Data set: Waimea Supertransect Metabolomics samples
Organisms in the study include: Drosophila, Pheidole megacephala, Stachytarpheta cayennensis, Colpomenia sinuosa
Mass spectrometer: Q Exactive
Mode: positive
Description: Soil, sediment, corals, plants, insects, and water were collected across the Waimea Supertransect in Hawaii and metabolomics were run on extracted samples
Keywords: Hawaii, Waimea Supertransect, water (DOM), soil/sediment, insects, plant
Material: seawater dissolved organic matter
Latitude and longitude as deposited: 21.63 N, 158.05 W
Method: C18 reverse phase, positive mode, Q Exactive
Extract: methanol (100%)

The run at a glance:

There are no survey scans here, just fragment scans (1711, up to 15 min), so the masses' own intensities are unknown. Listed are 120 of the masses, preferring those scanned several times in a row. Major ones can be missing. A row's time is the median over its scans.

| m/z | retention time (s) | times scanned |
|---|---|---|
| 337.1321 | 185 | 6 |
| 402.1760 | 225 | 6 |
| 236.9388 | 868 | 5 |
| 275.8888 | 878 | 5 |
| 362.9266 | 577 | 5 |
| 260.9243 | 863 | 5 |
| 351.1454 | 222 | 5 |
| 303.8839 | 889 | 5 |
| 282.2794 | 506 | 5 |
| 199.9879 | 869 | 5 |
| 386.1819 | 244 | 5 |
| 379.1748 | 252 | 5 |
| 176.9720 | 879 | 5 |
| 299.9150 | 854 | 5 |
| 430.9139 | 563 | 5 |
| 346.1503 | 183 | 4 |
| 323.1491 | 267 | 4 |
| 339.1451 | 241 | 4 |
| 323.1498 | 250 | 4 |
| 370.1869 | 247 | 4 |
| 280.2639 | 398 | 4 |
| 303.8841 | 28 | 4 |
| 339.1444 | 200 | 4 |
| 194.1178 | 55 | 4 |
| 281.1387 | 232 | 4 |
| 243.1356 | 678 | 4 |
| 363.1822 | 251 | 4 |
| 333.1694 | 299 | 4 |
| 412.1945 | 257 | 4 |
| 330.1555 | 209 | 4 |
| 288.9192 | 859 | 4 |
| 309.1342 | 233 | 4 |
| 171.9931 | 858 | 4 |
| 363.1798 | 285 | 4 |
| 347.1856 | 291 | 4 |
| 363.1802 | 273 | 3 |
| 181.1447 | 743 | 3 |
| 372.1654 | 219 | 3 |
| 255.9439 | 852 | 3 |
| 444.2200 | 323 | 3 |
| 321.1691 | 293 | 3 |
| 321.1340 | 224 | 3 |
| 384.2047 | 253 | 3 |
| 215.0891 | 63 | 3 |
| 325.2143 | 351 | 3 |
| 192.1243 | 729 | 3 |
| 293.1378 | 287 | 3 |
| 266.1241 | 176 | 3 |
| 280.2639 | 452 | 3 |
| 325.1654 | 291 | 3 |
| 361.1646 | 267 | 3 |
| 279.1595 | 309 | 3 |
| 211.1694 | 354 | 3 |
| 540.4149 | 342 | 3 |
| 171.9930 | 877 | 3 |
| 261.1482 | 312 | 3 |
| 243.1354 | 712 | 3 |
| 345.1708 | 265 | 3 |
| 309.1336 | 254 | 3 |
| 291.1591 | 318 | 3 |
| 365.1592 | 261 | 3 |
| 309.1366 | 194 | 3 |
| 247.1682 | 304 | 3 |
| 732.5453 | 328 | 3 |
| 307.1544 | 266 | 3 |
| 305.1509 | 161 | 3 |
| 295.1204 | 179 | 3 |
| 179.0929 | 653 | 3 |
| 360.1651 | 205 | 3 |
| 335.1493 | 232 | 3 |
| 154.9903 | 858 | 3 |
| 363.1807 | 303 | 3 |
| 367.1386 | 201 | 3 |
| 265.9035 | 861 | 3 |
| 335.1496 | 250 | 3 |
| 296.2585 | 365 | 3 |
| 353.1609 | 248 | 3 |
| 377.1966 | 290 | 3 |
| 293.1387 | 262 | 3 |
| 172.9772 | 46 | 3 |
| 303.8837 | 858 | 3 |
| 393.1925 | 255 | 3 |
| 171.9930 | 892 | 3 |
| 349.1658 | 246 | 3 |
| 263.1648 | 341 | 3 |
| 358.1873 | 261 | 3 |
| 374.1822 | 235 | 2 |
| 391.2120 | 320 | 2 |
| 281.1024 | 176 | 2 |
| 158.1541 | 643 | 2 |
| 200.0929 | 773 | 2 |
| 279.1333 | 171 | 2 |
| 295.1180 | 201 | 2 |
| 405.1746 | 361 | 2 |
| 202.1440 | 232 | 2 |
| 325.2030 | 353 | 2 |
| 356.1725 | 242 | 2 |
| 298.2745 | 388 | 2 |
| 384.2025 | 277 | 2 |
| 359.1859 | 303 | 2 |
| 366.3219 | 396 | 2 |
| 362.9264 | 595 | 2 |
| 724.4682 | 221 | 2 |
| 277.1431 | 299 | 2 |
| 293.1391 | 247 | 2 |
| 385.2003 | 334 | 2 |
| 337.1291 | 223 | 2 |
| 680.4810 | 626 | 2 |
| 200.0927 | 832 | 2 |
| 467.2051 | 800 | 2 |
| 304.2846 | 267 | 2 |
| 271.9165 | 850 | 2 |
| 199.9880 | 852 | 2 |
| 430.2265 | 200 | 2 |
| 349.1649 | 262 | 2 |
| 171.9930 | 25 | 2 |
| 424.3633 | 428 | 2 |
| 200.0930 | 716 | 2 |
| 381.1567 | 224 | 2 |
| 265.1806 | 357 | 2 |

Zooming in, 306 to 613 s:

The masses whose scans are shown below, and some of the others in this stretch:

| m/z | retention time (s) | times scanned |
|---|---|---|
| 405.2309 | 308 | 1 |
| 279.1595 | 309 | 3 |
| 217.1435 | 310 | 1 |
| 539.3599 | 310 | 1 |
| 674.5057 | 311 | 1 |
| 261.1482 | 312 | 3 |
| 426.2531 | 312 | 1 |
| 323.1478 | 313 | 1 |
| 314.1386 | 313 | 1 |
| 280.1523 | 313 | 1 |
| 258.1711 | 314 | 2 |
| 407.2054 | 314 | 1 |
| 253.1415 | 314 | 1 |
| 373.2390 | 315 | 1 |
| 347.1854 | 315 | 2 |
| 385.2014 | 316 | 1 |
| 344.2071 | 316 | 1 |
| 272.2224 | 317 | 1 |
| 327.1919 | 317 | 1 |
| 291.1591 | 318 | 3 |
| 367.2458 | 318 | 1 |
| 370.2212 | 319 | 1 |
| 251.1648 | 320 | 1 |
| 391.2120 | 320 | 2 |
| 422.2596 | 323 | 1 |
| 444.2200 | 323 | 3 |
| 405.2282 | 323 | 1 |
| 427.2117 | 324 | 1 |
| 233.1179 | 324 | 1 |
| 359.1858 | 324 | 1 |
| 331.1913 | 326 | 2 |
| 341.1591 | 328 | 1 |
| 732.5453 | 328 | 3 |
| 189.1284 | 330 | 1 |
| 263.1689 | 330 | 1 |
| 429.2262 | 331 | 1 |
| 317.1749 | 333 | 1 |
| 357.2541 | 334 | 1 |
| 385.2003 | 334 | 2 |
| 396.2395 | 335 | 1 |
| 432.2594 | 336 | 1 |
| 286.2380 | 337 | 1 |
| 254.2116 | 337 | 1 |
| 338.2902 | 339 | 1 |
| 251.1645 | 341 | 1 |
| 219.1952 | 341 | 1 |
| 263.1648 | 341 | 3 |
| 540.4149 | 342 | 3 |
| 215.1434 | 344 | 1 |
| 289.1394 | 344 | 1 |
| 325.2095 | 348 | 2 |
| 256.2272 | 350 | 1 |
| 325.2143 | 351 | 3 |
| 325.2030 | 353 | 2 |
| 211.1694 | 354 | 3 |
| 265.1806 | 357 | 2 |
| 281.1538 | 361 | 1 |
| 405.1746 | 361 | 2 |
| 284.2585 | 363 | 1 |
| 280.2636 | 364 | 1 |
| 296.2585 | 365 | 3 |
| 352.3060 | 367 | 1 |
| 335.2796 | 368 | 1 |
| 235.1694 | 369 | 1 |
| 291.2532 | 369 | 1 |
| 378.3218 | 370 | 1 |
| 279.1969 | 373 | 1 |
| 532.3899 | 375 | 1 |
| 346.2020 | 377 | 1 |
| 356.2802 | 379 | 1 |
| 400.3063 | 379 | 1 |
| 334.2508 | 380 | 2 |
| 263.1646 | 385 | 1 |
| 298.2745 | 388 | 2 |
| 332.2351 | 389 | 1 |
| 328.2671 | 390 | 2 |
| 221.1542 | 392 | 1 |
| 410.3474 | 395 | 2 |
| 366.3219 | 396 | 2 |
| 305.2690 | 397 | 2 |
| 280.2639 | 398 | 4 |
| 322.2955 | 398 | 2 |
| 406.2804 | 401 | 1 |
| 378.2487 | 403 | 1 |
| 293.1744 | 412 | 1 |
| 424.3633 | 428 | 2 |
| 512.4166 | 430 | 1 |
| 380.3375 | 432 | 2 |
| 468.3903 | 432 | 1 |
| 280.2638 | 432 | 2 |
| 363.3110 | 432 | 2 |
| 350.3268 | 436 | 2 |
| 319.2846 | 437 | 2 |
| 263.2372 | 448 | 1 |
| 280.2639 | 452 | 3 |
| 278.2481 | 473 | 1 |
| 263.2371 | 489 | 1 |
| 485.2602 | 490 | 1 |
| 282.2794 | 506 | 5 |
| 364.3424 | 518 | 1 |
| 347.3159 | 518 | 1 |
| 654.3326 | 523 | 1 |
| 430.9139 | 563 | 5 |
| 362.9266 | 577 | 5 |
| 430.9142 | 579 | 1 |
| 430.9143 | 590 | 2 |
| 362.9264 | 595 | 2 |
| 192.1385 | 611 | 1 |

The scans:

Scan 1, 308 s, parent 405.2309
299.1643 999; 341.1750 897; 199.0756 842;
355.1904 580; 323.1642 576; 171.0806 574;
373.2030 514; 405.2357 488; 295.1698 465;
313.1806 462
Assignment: No confident formula. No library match.

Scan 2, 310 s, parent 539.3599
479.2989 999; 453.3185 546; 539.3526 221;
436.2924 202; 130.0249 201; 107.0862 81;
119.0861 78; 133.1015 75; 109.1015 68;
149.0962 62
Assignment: By mass alone: 133.1015 C10H13+, 119.0861 C9H11+, 109.1015 C8H13+, 107.0862 C8H11+. No confident formula. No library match.

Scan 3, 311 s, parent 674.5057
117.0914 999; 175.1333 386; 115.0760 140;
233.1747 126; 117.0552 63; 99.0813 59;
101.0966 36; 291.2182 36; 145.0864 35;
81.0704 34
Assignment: [M+NH4]+ of C33H68O12, probably PPG (11), CC(O)COC(C)COC(C)COC(C)COC(C)COC(C)COC(C)COC(C)COC(C)COC(C)COC(C)CO. Class: Organooxygen compounds.
Candidates for C33H68O12 [M+NH4]+, with the chance of each: PPG (11), CC(O)COC(C)COC(C)COC(C)COC(C)COC(C)COC(C)COC(C)COC(C)COC(C)COC(C)CO, p=0.70; not listed, p=0.30

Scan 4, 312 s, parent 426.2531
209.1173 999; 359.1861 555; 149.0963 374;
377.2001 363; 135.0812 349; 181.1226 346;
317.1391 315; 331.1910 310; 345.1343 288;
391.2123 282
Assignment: By mass alone: 135.0812 C9H11O+. No confident formula. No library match.

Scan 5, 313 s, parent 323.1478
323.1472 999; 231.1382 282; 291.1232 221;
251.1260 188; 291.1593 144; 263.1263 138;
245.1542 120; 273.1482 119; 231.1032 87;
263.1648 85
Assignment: Mass differences fit CH4O to 291.1232. Best ion formula, uncertain: C15H24NaO6+. This scan alone may not settle the call.

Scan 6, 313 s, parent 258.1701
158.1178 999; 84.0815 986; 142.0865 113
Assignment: Ion formula C13H24NO4+; adduct and structure open.

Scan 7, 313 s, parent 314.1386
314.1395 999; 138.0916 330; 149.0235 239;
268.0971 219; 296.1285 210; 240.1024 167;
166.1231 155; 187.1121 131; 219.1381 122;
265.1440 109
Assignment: Mass differences fit H2O to 296.1285, C2H6O to 268.0971. [M+H]+ of C18H19NO4, probably 2-[4-(Diethylamino)-2-hydroxybenzoyl]benzoic acid, CCN(CC)c1ccc(C(=O)c2ccccc2C(=O)O)c(O)c1.
Candidates for C18H19NO4 [M+H]+, with the chance of each: 2-[4-(Diethylamino)-2-hydroxybenzoyl]benzoic acid, CCN(CC)c1ccc(C(=O)c2ccccc2C(=O)O)c(O)c1, p=0.75; CCN(C)c1cc(O)c(C(=O)c2ccccc2C(=O)O)cc1C, p=0.04; not listed, p=0.21

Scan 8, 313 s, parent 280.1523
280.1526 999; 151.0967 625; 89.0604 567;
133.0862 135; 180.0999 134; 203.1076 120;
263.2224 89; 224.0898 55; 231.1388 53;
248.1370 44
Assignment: C13H23NNaO4+; most likely C13H23NO4 as [M+Na]+. No structure assigned.

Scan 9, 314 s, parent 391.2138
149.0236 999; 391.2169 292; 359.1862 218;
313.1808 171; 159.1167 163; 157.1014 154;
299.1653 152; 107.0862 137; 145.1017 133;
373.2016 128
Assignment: C22H31O6+; most likely C22H30O6 as [M+H]+. No structure assigned.

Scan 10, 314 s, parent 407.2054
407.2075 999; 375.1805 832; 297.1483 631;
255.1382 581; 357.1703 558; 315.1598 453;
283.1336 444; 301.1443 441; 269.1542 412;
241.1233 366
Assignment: Likely calcium adduct ion: CaC14H36N2O7Na+.

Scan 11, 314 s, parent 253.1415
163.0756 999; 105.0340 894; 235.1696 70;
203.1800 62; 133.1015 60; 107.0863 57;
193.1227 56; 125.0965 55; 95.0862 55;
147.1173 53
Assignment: Best ion formula, uncertain: C12H22NaO4+. The call may need more than this one scan.

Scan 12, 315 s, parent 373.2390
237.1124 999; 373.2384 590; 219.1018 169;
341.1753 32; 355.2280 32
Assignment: Best ion formula, uncertain: C23H33O4+.

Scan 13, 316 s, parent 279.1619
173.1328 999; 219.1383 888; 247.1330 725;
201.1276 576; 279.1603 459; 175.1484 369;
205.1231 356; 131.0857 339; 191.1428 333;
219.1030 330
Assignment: By mass alone: 173.1328 C13H17+, 131.0857 C10H11+. No confident formula. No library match.

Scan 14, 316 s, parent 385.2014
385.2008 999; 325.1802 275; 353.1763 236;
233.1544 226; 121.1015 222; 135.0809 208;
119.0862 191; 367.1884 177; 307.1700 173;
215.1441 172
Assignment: Ion formula C23H29O5+; adduct and structure open.

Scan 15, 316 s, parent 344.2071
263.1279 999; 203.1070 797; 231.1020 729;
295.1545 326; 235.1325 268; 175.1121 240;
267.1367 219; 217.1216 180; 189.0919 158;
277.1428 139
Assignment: Best ion formula, uncertain: C17H30NO6+. The call may need more than this one scan.

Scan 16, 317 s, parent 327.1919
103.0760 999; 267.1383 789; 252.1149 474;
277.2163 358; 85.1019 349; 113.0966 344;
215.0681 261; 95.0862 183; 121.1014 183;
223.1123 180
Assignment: Best ion formula, uncertain: C14H32O6P+. This scan alone may not settle the call.

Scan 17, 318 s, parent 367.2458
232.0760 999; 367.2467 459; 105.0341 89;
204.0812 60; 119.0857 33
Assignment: Best ion formula, uncertain: C19H36NaO5+. This ion alone may not settle the call. Some main peaks are unassigned, so the spectrum may be mixed.

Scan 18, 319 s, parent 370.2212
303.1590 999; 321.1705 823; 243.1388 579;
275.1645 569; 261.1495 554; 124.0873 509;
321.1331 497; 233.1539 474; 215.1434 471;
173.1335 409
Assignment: C19H32NO6+; most likely C19H28O6 as [M+NH4]+. No structure assigned. This scan alone may not settle the call.

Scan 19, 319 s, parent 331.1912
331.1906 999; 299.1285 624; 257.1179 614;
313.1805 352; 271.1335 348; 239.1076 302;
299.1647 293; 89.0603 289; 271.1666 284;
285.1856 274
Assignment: Mass differences fit H2O to 313.1805, CH4O to 299.1647, CH2O2 to 285.1856. Ion formula C20H27O4+; adduct and structure open.

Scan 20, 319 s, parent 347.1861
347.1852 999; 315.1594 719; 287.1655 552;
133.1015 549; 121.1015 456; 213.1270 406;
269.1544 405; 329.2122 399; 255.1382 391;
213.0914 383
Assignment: Ion formula C20H27O5+; adduct and structure open.

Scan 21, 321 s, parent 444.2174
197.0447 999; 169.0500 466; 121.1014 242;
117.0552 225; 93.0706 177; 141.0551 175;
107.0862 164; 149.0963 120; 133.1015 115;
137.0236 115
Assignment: By mass alone: 133.1015 C10H13+, 121.1014 C9H13+, 117.0552 C5H9O3+, 107.0862 C8H11+, 93.0706 C7H9+. Tentative formulas, best first: C20H34N3O6S+, score 0.17. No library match.

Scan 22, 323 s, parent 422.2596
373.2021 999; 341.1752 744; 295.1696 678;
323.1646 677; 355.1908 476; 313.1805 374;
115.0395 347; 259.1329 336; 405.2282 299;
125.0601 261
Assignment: By mass alone: 125.0601 C7H9O2+, 115.0395 C5H7O3+. No confident formula. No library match.

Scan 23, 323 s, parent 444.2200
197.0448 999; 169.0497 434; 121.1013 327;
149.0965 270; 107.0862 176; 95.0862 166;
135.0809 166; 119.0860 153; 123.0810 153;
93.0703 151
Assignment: By mass alone: 123.0810 C8H11O+, 121.1013 C9H13+, 119.0860 C9H11+, 107.0862 C8H11+, 95.0862 C7H11+. No confident formula. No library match.

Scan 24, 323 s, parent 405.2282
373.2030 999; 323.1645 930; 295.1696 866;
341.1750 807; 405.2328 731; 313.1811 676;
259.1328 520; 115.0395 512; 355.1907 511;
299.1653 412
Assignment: Mass differences fit CH4O to 373.2030. By mass alone: 115.0395 C5H7O3+. Tentative formulas, best first: C23H33O6+, score 0.78. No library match.

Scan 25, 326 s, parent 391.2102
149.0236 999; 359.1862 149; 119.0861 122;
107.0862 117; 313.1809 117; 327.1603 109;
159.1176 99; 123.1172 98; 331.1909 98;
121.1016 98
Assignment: Mass differences fit CH4O to 359.1862. C22H31O6+; most likely C22H30O6 as [M+H]+. No structure assigned.

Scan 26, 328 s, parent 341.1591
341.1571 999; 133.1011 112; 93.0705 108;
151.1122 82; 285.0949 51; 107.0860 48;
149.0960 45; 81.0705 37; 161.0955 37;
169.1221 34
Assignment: Mass differences fit C6H12O6 to 161.0955. C15H26NaO7+; most likely C15H26O7 as [M+Na]+. No structure assigned. Class: Carboxylic acids and derivatives. This ion alone may not settle the call.

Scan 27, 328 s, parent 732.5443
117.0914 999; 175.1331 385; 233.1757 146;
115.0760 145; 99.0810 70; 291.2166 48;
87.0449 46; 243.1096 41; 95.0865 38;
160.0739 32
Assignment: [M+NH4]+ of C36H74O13, probably PPG (12), CC(O)COC(C)COC(C)COC(C)COC(C)COC(C)COC(C)COC(C)COC(C)COC(C)COC(C)COC(C)CO.
Candidates for C36H74O13 [M+NH4]+, with the chance of each: PPG (12), CC(O)COC(C)COC(C)COC(C)COC(C)COC(C)COC(C)COC(C)COC(C)COC(C)COC(C)COC(C)CO, p=0.78; not listed, p=0.22

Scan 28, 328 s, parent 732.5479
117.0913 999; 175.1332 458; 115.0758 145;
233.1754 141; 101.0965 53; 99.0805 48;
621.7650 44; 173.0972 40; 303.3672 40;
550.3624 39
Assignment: [M+NH4]+ of C36H74O13, probably PPG (12), CC(O)COC(C)COC(C)COC(C)COC(C)COC(C)COC(C)COC(C)COC(C)COC(C)COC(C)COC(C)CO.
Candidates for C36H74O13 [M+NH4]+, with the chance of each: PPG (12), CC(O)COC(C)COC(C)COC(C)COC(C)COC(C)COC(C)COC(C)COC(C)COC(C)COC(C)COC(C)CO, p=0.78; not listed, p=0.22

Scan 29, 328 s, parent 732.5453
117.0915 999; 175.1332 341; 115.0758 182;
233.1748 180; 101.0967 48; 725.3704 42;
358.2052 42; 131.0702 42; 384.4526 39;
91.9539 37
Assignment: [M+NH4]+ of C36H74O13, probably PPG (12), CC(O)COC(C)COC(C)COC(C)COC(C)COC(C)COC(C)COC(C)COC(C)COC(C)COC(C)COC(C)CO.
Candidates for C36H74O13 [M+NH4]+, with the chance of each: PPG (12), CC(O)COC(C)COC(C)COC(C)COC(C)COC(C)COC(C)COC(C)COC(C)COC(C)COC(C)COC(C)CO, p=0.77; not listed, p=0.23

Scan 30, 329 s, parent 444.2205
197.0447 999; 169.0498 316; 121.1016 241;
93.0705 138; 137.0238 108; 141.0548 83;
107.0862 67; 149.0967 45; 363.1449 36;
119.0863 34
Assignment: By mass alone: 121.1016 C9H13+, 107.0862 C8H11+, 93.0705 C7H9+. No confident formula. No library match.

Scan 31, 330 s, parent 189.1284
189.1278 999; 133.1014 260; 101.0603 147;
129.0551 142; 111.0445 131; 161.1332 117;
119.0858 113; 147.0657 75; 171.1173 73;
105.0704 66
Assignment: Mass differences fit H2O to 171.1173, CO to 161.1332. Best ion formula, uncertain: C13H17O+.

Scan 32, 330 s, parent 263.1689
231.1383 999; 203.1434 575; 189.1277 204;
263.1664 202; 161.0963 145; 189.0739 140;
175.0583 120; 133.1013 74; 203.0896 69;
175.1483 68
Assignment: No confident formula. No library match.

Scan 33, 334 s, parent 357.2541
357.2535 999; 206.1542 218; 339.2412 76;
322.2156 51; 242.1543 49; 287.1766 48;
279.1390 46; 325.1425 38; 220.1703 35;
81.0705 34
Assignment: By mass alone: 81.0705 C6H9+. No confident formula. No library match.

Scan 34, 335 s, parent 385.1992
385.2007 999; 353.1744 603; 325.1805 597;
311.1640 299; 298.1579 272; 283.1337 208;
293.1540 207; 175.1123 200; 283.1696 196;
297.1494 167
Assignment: Mass differences fit CH4O to 353.1744. Best ion formula, uncertain: C23H29O5+. This scan alone may not settle the call.

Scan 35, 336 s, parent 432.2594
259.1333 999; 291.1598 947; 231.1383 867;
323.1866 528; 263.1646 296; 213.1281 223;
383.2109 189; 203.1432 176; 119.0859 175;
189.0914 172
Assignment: C21H38NO8+; most likely C21H34O8 as [M+NH4]+. No structure assigned. This scan alone may not settle the call.

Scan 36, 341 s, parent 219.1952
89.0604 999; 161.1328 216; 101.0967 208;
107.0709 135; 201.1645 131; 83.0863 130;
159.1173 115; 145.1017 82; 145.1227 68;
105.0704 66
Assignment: Tentatively 1-[2-(2-butoxyethoxy)ethoxy]butane, CCCCOCCOCCOCCCC or a related isomer (C12H26O3, [M+H]+).

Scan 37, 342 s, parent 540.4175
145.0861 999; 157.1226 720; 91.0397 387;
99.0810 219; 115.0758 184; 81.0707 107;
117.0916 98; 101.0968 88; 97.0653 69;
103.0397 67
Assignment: By mass alone: 117.0916 C6H13O2+, 115.0758 C6H11O2+, 99.0810 C6H11O+, 91.0397 C3H7O3+, 81.0707 C6H9+. Tentative formulas, best first: C31H59NO4P+, score 0.77; C33H54N3O3+, score 0.13. If right, neutral C31H58NO4P, [M+H]+. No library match.

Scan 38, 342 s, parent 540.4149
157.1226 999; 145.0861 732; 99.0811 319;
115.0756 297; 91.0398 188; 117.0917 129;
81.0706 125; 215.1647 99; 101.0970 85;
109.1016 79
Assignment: By mass alone: 117.0917 C6H13O2+, 101.0970 C6H13O+, 99.0811 C6H11O+, 91.0398 C3H7O3+, 81.0706 C6H9+. No confident formula. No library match.

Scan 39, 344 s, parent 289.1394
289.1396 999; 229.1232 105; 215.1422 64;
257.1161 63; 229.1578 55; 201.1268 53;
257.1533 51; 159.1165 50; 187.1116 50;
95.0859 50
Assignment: By mass alone: 95.0859 C7H11+. No confident formula. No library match.

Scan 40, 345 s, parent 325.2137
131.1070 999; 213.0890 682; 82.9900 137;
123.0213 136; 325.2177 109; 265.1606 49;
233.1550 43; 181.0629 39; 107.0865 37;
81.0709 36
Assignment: Best ion formula, uncertain: C15H34O5P+.

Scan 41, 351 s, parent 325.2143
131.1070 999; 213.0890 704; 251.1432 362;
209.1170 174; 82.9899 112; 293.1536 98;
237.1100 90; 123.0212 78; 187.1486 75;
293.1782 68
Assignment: Best ion formula, uncertain: C22H29O2+.

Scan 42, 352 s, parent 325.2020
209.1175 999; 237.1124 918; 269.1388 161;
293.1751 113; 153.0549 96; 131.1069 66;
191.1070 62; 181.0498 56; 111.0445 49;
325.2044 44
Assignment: C18H29O5+; most likely C18H28O5 as [M+H]+. No structure assigned.

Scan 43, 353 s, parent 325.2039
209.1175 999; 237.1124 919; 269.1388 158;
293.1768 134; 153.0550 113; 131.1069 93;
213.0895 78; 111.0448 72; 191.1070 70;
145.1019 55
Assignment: By mass alone: 145.1019 C11H13+, 111.0448 C6H7O2+. No confident formula. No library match.

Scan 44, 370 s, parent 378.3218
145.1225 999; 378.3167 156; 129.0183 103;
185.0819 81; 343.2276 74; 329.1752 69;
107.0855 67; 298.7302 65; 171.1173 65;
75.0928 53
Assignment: Best ion formula, uncertain: C20H44NO5+.

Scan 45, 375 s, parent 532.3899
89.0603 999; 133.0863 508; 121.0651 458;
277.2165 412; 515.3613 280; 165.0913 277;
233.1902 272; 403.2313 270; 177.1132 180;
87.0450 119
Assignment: By mass alone: 89.0603 C4H9O2+, 87.0450 C4H7O2+. No confident formula. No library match.

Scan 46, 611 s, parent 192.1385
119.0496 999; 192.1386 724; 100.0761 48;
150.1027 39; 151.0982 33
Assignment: Ion formula C12H18NO+; adduct and structure open. This scan alone may not settle the call.

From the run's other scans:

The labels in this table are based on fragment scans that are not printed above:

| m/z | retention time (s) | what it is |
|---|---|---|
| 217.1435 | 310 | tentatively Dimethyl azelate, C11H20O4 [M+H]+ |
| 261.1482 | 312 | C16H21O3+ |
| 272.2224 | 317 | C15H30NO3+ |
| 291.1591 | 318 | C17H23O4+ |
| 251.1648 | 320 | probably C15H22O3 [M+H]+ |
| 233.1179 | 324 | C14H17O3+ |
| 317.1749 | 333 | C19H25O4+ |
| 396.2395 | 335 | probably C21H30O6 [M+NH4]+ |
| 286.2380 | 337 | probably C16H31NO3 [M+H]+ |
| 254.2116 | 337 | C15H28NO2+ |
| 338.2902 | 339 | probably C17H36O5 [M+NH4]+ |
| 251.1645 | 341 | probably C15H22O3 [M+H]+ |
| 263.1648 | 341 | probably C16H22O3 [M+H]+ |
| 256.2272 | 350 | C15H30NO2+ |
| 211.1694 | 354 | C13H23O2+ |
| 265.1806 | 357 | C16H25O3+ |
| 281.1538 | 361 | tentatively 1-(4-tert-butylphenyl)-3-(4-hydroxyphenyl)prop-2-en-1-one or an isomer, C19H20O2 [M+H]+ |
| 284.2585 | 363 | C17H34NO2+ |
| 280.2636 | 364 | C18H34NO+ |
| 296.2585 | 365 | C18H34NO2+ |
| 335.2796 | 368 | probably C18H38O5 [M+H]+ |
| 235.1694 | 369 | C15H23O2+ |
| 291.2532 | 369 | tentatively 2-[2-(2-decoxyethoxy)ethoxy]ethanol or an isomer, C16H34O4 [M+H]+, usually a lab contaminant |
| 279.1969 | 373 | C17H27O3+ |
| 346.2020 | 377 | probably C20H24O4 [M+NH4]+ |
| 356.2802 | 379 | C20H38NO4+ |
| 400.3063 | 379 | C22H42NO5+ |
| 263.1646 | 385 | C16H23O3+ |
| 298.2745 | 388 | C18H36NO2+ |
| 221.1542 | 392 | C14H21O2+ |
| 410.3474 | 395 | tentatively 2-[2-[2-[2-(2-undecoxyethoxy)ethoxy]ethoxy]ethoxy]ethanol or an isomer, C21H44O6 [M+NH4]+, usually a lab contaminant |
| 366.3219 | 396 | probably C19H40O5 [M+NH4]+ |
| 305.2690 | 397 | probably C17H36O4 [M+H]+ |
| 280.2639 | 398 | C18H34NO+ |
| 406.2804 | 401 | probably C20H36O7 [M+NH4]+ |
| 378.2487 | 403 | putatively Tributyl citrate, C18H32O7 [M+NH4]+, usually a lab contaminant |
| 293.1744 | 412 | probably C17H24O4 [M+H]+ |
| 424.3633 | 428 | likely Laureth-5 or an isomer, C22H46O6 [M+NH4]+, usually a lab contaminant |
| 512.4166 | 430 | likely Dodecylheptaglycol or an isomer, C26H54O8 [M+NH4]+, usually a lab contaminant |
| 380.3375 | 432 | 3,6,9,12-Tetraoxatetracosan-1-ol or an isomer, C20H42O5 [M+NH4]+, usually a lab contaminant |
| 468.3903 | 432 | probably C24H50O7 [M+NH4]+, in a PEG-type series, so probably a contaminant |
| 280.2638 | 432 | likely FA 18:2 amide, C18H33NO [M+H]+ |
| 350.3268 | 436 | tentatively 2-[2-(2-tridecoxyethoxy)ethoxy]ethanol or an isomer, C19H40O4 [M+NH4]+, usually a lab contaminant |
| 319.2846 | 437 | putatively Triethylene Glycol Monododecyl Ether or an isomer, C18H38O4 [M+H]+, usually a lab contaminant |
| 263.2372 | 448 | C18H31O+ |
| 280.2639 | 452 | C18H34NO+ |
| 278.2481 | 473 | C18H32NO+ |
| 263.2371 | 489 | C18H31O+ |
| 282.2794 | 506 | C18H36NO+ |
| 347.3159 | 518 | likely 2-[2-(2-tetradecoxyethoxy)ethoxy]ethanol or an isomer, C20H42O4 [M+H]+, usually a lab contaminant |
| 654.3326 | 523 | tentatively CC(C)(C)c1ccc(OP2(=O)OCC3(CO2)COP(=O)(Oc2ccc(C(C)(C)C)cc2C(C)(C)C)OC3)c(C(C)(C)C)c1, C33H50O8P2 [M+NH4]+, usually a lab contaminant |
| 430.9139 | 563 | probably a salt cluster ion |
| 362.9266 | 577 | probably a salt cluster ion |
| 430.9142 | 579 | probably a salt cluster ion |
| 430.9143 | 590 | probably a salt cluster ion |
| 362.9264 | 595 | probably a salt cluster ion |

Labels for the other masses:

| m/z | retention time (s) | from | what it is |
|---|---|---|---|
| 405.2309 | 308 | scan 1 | no label |
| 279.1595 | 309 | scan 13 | no label |
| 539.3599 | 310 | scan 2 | no label |
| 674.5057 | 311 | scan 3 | likely PPG (11), C33H68O12 [M+NH4]+, usually a lab contaminant |
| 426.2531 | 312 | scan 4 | no label |
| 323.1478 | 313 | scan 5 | tentatively C15H24NaO6+ |
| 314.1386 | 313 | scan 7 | likely 2-[4-(Diethylamino)-2-hydroxybenzoyl]benzoic acid, C18H19NO4 [M+H]+, usually a lab contaminant |
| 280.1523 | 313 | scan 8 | probably C13H23NO4 [M+Na]+ |
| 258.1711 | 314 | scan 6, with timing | probably [M+H]+ of the molecule that gives 280.1523 (C13H23NO4) |
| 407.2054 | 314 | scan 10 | probably a calcium adduct ion |
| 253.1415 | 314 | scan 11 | tentatively C12H22NaO4+ |
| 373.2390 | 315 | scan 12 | tentatively C23H33O4+ |
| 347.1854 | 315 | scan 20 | C20H27O5+ |
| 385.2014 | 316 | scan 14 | C23H29O5+ |
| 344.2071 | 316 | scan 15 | tentatively C17H30NO6+ |
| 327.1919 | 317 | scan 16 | tentatively C14H32O6P+ |
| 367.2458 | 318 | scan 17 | tentatively C19H36NaO5+ (the spectrum may be mixed) |
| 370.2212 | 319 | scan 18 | probably C19H28O6 [M+NH4]+ |
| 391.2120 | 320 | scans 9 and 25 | probably C22H30O6 [M+H]+ |
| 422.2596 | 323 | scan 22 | no label |
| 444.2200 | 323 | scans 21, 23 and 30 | no label |
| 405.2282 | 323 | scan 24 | no label |
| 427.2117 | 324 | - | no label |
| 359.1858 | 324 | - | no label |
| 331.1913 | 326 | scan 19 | C20H27O4+ |
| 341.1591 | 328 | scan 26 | probably C15H26O7 [M+Na]+ |
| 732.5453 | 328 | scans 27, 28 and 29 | likely PPG (12), C36H74O13 [M+NH4]+, usually a lab contaminant |
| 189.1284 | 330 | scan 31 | tentatively C13H17O+ |
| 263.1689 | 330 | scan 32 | no label |
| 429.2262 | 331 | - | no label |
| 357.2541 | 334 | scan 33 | no label |
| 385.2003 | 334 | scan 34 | tentatively C23H29O5+ |
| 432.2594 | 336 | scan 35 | probably C21H34O8 [M+NH4]+ |
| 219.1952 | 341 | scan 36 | tentatively 1-[2-(2-butoxyethoxy)ethoxy]butane or an isomer, C12H26O3 [M+H]+, usually a lab contaminant |
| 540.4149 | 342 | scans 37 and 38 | no label |
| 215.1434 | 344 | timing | probably [M+H-2H2O]+ of the molecule that gives 251.1645 (C15H22O3) |
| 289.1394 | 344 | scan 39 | no label |
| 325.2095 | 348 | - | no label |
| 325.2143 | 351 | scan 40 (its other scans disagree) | tentatively C15H34O5P+ |
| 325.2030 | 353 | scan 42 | probably C18H28O5 [M+H]+ |
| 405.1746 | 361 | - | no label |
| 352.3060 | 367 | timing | probably [M+NH4]+ of the molecule that gives 335.2796 (C18H38O5) |
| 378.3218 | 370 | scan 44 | tentatively C20H44NO5+ |
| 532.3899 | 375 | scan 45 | no label |
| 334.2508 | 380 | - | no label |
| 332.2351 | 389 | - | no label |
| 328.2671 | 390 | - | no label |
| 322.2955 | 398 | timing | probably [M+NH4]+ of the molecule that gives 305.2690 (C17H36O4) |
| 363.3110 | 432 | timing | probably [M+H]+ of the molecule that gives 380.3375 (3,6,9,12-Tetraoxatetracosan-1-ol or an isomer), usually a lab contaminant |
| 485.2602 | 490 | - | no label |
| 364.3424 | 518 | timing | probably [M+NH4]+ of the molecule that gives 347.3159 (likely 2-[2-(2-tetradecoxyethoxy)ethoxy]ethanol or an isomer), usually a lab contaminant |
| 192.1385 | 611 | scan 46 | probably C12H18NO+ |

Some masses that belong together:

- At 313 s, 2 masses probably come from one molecule, C13H23NO4: 280.1523 [M+Na]+ and 258.1711 [M+H]+.
- At 341 s, 2 masses probably come from one molecule, C15H22O3: 251.1645 [M+H]+ and 215.1434 [M+H-2H2O]+.
- At 368 s, 2 masses probably come from one molecule, C18H38O5: 335.2796 [M+H]+ and 352.3060 [M+NH4]+.
- At 397 s, 2 masses probably come from one molecule, C17H36O4: 305.2690 [M+H]+ and 322.2955 [M+NH4]+.
- At 432 s, 2 masses probably come from one molecule, 3,6,9,12-Tetraoxatetracosan-1-ol or an isomer (C20H42O5), usually a lab contaminant: 380.3375 [M+NH4]+ and 363.3110 [M+H]+.
- At 518 s, 2 masses probably come from one molecule, likely 2-[2-(2-tetradecoxyethoxy)ethoxy]ethanol or an isomer (C20H42O4), usually a lab contaminant: 347.3159 [M+H]+ and 364.3424 [M+NH4]+.